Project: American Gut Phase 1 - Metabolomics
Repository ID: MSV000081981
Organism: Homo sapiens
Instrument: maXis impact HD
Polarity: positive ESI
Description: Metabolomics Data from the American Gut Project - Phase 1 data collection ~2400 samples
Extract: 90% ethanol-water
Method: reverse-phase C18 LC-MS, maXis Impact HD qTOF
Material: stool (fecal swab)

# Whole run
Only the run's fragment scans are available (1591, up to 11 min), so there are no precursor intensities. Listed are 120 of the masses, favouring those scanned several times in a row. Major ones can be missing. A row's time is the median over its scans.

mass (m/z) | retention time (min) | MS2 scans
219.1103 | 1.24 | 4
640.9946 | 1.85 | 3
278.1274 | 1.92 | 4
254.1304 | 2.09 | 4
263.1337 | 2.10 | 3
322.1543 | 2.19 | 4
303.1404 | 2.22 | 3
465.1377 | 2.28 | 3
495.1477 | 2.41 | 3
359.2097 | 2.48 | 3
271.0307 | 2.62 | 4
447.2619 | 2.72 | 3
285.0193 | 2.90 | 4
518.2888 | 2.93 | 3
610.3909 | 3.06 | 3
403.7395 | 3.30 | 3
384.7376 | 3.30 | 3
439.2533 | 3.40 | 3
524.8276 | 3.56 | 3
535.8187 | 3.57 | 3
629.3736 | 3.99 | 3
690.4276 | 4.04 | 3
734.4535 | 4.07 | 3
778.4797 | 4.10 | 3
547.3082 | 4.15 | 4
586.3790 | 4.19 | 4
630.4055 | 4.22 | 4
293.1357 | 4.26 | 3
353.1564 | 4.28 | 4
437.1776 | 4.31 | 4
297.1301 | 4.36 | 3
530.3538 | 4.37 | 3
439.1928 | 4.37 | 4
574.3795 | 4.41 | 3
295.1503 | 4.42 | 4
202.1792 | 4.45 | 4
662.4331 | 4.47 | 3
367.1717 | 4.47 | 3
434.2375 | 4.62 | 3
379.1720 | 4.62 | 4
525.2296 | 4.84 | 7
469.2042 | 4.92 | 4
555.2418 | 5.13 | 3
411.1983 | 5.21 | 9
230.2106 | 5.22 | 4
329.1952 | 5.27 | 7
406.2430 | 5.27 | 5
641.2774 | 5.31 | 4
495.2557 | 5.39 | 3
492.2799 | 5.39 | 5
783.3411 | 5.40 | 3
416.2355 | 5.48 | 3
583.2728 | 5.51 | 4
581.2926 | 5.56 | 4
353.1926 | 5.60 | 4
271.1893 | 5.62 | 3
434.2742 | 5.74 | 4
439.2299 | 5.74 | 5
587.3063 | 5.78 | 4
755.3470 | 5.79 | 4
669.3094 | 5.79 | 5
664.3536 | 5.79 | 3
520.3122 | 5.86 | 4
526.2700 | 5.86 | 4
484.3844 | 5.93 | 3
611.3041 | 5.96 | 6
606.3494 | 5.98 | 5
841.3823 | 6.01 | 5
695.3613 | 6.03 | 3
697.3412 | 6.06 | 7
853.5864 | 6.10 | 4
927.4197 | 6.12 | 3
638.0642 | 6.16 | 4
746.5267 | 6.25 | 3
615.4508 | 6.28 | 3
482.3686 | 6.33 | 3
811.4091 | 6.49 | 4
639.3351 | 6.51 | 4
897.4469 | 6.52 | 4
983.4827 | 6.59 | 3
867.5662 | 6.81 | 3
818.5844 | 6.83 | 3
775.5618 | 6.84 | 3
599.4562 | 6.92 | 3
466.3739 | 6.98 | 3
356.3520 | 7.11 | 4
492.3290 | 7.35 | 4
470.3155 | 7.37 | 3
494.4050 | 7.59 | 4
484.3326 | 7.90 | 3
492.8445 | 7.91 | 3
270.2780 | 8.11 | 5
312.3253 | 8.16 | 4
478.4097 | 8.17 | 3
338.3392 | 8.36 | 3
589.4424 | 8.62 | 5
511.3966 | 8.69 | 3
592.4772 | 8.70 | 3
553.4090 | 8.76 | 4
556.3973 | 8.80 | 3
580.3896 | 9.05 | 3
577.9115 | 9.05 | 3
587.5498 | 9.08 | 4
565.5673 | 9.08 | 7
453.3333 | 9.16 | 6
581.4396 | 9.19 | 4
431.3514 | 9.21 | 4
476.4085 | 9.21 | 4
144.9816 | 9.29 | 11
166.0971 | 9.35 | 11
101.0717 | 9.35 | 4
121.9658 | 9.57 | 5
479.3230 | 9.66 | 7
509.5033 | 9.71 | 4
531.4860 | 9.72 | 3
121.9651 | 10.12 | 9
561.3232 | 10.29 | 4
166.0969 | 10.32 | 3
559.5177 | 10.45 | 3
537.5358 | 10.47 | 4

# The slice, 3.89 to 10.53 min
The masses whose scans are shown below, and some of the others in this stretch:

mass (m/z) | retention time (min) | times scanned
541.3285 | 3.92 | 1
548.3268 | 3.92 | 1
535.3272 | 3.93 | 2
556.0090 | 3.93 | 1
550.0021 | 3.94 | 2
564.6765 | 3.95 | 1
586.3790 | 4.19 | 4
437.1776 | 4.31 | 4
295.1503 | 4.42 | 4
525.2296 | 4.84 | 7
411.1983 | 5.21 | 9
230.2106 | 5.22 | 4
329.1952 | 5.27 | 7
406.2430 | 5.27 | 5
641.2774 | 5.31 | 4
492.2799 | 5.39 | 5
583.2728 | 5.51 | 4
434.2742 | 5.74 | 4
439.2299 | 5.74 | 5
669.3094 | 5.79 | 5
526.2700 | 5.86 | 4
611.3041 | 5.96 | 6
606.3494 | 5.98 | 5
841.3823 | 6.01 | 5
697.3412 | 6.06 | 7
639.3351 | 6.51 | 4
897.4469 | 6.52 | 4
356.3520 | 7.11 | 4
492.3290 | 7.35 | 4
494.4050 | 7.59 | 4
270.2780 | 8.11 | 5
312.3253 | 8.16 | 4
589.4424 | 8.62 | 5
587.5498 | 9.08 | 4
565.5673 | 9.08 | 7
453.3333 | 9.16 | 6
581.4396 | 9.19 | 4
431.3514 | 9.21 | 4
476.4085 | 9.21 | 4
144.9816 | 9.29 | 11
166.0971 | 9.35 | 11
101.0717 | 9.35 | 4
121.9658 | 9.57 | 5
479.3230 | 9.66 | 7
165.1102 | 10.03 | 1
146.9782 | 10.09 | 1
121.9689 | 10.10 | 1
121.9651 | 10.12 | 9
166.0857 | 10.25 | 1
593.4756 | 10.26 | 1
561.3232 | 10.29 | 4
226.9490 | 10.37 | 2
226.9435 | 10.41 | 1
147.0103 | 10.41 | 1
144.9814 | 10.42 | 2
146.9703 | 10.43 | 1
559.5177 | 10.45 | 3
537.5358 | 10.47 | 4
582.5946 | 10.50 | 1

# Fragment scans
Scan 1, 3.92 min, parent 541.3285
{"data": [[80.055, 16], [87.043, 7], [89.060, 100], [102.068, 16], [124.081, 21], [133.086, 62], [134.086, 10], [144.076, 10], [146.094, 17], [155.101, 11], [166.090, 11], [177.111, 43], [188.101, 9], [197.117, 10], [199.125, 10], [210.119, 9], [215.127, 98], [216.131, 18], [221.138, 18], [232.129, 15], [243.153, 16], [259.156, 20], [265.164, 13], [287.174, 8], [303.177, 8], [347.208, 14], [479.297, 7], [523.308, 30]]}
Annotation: Fragments with one fitting formula: 144.076 C5H10N3O2+, 133.086 C6H13O3+, 89.060 C4H9O2+, 87.043 C4H7O2+. Commonly read as 133.086 (polyethylene glycol unit), 89.060 (polyethylene glycol unit), though other structures fit. No formula scored well. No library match.

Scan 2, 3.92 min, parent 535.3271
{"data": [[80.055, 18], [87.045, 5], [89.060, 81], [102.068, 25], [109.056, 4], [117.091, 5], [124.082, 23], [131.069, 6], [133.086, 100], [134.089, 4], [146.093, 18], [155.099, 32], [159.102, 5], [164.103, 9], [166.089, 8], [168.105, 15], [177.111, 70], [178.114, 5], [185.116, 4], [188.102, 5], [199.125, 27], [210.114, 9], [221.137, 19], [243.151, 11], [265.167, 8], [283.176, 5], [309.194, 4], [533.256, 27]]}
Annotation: Ion formula probably C30H47O8+. This scan alone may not settle the call.
Annotated peaks:
- 117.091 = C6H13O2+
- 159.102 = C8H15O3+
- 185.116 = C10H17O3+
- 283.176 = C12H27O7+

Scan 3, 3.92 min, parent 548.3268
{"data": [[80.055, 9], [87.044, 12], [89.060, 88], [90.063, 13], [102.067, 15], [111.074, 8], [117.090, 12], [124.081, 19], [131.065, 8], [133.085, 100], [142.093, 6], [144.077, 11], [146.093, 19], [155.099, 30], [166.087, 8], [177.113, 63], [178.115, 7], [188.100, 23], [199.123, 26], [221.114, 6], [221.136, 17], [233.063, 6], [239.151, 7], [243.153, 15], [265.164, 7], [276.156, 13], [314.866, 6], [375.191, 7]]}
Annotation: Fragments with one fitting formula: 89.060 C4H9O2+, 87.044 C4H7O2+. Commonly read as 89.060 (polyethylene glycol unit), though other structures fit. No formula scored well. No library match.

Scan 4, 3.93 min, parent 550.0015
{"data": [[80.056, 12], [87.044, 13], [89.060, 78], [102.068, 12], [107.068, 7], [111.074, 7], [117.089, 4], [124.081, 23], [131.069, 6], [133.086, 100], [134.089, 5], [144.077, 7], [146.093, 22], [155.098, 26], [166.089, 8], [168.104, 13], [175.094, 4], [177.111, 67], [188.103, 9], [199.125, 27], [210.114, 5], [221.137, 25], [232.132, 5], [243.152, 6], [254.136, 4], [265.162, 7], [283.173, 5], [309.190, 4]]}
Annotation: Fragments with one fitting formula: 89.060 C4H9O2+, 87.044 C4H7O2+. Commonly read as 89.060 (polyethylene glycol unit), though other structures fit. No formula scored well. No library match.

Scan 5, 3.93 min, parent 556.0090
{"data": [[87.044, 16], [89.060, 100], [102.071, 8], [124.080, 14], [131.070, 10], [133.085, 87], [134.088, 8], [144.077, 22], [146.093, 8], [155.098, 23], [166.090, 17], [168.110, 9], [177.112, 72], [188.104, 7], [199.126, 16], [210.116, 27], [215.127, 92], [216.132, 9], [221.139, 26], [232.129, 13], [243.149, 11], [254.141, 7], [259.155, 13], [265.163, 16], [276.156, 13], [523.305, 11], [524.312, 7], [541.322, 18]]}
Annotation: Fragments with one fitting formula: 89.060 C4H9O2+, 87.044 C4H7O2+. Commonly read as 89.060 (polyethylene glycol unit), though other structures fit. No formula scored well. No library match.

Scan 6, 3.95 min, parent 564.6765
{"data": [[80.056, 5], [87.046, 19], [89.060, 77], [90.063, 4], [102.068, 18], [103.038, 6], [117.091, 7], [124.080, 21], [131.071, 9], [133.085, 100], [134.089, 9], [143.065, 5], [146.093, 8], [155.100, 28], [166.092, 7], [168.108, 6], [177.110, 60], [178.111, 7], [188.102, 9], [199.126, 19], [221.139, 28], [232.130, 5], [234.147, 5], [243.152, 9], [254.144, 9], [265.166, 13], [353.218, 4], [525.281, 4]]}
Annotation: Fragments with one fitting formula: 103.038 C4H7O3+, 89.060 C4H9O2+. Commonly read as 89.060 (polyethylene glycol unit), though other structures fit. No formula scored well. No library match.

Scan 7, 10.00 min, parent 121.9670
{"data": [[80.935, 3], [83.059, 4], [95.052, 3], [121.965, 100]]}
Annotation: Reads as inorganic or metal-containing ion. This scan alone may not settle the call.

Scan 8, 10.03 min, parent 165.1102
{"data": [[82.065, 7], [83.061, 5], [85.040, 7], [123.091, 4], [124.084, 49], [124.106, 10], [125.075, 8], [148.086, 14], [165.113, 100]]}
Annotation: Fragments with one fitting formula: 82.065 C5H8N+. No formula scored well. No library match.

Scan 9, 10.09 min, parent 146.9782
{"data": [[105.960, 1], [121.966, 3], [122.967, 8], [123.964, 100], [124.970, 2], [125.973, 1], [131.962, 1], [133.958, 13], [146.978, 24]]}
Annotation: Reads as inorganic or metal-containing ion.

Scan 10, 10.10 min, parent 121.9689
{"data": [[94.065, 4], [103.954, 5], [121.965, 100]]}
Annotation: Reads as inorganic or metal-containing ion. This scan alone may not settle the call.

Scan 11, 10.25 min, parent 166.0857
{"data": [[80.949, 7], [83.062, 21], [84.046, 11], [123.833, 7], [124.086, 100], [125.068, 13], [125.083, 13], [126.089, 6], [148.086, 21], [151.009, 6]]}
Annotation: Ion formula probably C9H12NO2+. This scan alone may not settle the call.

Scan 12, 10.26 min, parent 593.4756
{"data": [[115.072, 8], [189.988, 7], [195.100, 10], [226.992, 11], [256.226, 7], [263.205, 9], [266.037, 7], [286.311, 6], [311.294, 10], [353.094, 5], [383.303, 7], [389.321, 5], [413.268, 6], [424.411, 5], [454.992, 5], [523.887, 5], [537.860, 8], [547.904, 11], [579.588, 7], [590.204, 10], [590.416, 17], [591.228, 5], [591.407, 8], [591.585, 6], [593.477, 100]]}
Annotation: Ion formula probably C36H65O6+. This scan alone may not settle the call.

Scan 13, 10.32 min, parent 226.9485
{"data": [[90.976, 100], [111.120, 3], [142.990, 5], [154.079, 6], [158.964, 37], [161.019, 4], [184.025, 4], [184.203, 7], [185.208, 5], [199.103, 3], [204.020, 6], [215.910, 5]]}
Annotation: Reads as salt cluster ion. This scan alone may not settle the call.

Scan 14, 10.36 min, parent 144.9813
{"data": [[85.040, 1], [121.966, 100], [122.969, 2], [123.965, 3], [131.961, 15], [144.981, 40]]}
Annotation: Reads as inorganic or metal-containing ion.

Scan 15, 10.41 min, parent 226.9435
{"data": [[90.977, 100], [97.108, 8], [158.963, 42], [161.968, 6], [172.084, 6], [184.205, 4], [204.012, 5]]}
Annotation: Reads as inorganic or metal-containing ion. This scan alone may not settle the call.

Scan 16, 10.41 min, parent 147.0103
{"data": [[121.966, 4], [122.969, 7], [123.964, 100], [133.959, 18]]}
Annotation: Reads as inorganic or metal-containing ion.

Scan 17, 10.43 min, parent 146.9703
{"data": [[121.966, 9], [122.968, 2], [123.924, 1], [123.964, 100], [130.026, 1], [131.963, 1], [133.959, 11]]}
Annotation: Reads as inorganic or metal-containing ion.

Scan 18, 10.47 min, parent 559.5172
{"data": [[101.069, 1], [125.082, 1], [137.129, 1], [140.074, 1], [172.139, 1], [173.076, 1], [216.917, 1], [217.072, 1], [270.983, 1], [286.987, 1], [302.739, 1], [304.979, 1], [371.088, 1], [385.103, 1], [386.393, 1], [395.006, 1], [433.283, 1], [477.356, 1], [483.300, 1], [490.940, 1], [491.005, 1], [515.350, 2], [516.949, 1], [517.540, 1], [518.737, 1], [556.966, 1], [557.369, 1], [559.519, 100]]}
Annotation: Ion formula probably C34H68N2NaO2+. This ion alone may not settle the call.

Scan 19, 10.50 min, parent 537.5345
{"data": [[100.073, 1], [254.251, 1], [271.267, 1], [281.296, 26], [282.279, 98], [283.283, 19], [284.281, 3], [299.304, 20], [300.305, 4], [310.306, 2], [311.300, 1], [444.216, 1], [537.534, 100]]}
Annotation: Ion C34H69N2O2+, likely [M+H]+ of C34H68N2O2; structure open. This scan alone may not settle the call.
Annotated peaks:
- 282.279 = C18H36NO+
- 299.304 = C18H39N2O+
- 537.534 = C34H69N2O2+ (precursor)
Structure candidates for C34H68N2O2 [M+H]+, most likely first:
- 45% N-[2-(hexadecanoylamino)ethyl]hexadecanamide, CCCCCCCCCCCCCCCC(=O)NCCNC(=O)CCCCCCCCCCCCCCC
- 55% other

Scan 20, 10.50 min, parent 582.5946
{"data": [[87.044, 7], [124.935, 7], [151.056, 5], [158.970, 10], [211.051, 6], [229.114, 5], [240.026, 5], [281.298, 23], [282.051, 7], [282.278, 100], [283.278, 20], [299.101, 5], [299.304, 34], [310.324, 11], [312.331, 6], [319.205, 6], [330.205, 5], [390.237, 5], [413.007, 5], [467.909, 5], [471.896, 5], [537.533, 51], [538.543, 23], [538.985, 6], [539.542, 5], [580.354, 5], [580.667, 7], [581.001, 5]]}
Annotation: [M+NH4]+ of C36H72N2O2; a weak lead is N-[2-(hexadecanoylamino)ethyl]octadecanamide, CCCCCCCCCCCCCCCCCC(=O)NCCNC(=O)CCCCCCCCCCCCCCC or something close to it. This scan alone may not settle the call.
Annotated peaks:
- 87.044 = C4H7O2+
- 282.278 = C18H36NO+
- 299.304 = C18H39N2O+
- 537.533 = C34H69N2O2+

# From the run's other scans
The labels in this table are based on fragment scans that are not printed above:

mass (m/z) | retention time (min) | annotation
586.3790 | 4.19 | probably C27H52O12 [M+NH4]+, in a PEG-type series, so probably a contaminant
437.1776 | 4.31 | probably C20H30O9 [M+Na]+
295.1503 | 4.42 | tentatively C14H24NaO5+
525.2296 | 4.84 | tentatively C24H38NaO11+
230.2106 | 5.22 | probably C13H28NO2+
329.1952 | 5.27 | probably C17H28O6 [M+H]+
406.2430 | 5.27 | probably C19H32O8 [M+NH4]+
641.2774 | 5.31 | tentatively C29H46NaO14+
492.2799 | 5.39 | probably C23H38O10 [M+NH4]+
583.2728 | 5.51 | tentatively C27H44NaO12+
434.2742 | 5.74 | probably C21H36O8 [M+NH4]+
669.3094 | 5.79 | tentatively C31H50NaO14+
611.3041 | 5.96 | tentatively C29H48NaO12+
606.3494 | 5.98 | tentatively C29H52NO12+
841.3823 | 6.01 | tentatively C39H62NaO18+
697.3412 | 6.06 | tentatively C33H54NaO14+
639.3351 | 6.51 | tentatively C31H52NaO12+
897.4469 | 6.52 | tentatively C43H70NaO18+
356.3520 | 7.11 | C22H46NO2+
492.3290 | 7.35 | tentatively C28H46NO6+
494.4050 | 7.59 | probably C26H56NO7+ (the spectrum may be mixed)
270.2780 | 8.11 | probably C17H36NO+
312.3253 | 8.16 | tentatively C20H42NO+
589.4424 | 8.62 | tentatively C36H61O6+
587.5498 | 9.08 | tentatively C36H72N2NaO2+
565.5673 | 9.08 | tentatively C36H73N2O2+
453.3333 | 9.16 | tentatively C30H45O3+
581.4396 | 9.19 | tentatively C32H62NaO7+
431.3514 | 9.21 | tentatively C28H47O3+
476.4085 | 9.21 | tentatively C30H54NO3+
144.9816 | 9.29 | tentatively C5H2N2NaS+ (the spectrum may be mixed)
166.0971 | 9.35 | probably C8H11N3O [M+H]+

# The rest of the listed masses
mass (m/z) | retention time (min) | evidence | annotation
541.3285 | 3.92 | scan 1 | no label
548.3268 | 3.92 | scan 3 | no label
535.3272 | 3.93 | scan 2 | tentatively C30H47O8+, in a PEG-type series, so probably a contaminant
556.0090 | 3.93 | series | probably an ethoxylated polymer, one of a series 44.026 Da apart in neutral mass
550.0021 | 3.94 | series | probably an ethoxylated polymer, one of a series 44.026 Da apart in neutral mass
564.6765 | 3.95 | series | probably an ethoxylated polymer, one of a series 44.026 Da apart in neutral mass
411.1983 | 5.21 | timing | probably [M+Na]+ of the molecule that gives 406.2430 (C19H32O8)
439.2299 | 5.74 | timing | probably [M+Na]+ of the molecule that gives 434.2742 (C21H36O8)
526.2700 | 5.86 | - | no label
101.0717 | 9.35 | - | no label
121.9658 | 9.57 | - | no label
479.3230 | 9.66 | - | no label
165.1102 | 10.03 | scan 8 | no label
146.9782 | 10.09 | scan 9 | probably an inorganic or metal-containing ion
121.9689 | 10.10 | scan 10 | probably an inorganic or metal-containing ion
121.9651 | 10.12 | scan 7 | probably an inorganic or metal-containing ion
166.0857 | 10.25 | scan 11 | tentatively C9H12NO2+
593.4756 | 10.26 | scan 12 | tentatively C36H65O6+
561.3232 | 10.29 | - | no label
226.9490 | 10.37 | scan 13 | probably a salt cluster ion
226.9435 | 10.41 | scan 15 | probably an inorganic or metal-containing ion
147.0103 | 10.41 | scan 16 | probably an inorganic or metal-containing ion
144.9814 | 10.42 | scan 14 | probably an inorganic or metal-containing ion
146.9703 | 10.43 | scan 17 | probably an inorganic or metal-containing ion
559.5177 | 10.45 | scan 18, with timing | probably [M+Na]+ of the molecule that gives 537.5358 (C34H68N2O2)
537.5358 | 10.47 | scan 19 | probably C34H68N2O2 [M+H]+
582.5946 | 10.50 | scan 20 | tentatively N-[2-(hexadecanoylamino)ethyl]octadecanamide or an isomer, C36H72N2O2 [M+NH4]+, usually a lab contaminant

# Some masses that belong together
- At 5.27 min, 2 masses probably come from one molecule, C19H32O8: 406.2430 [M+NH4]+ and 411.1983 [M+Na]+.
- At 5.74 min, 2 masses probably come from one molecule, C21H36O8: 434.2742 [M+NH4]+ and 439.2299 [M+Na]+.
- At 10.47 min, 2 masses probably come from one molecule, C34H68N2O2: 537.5358 [M+H]+ and 559.5177 [M+Na]+.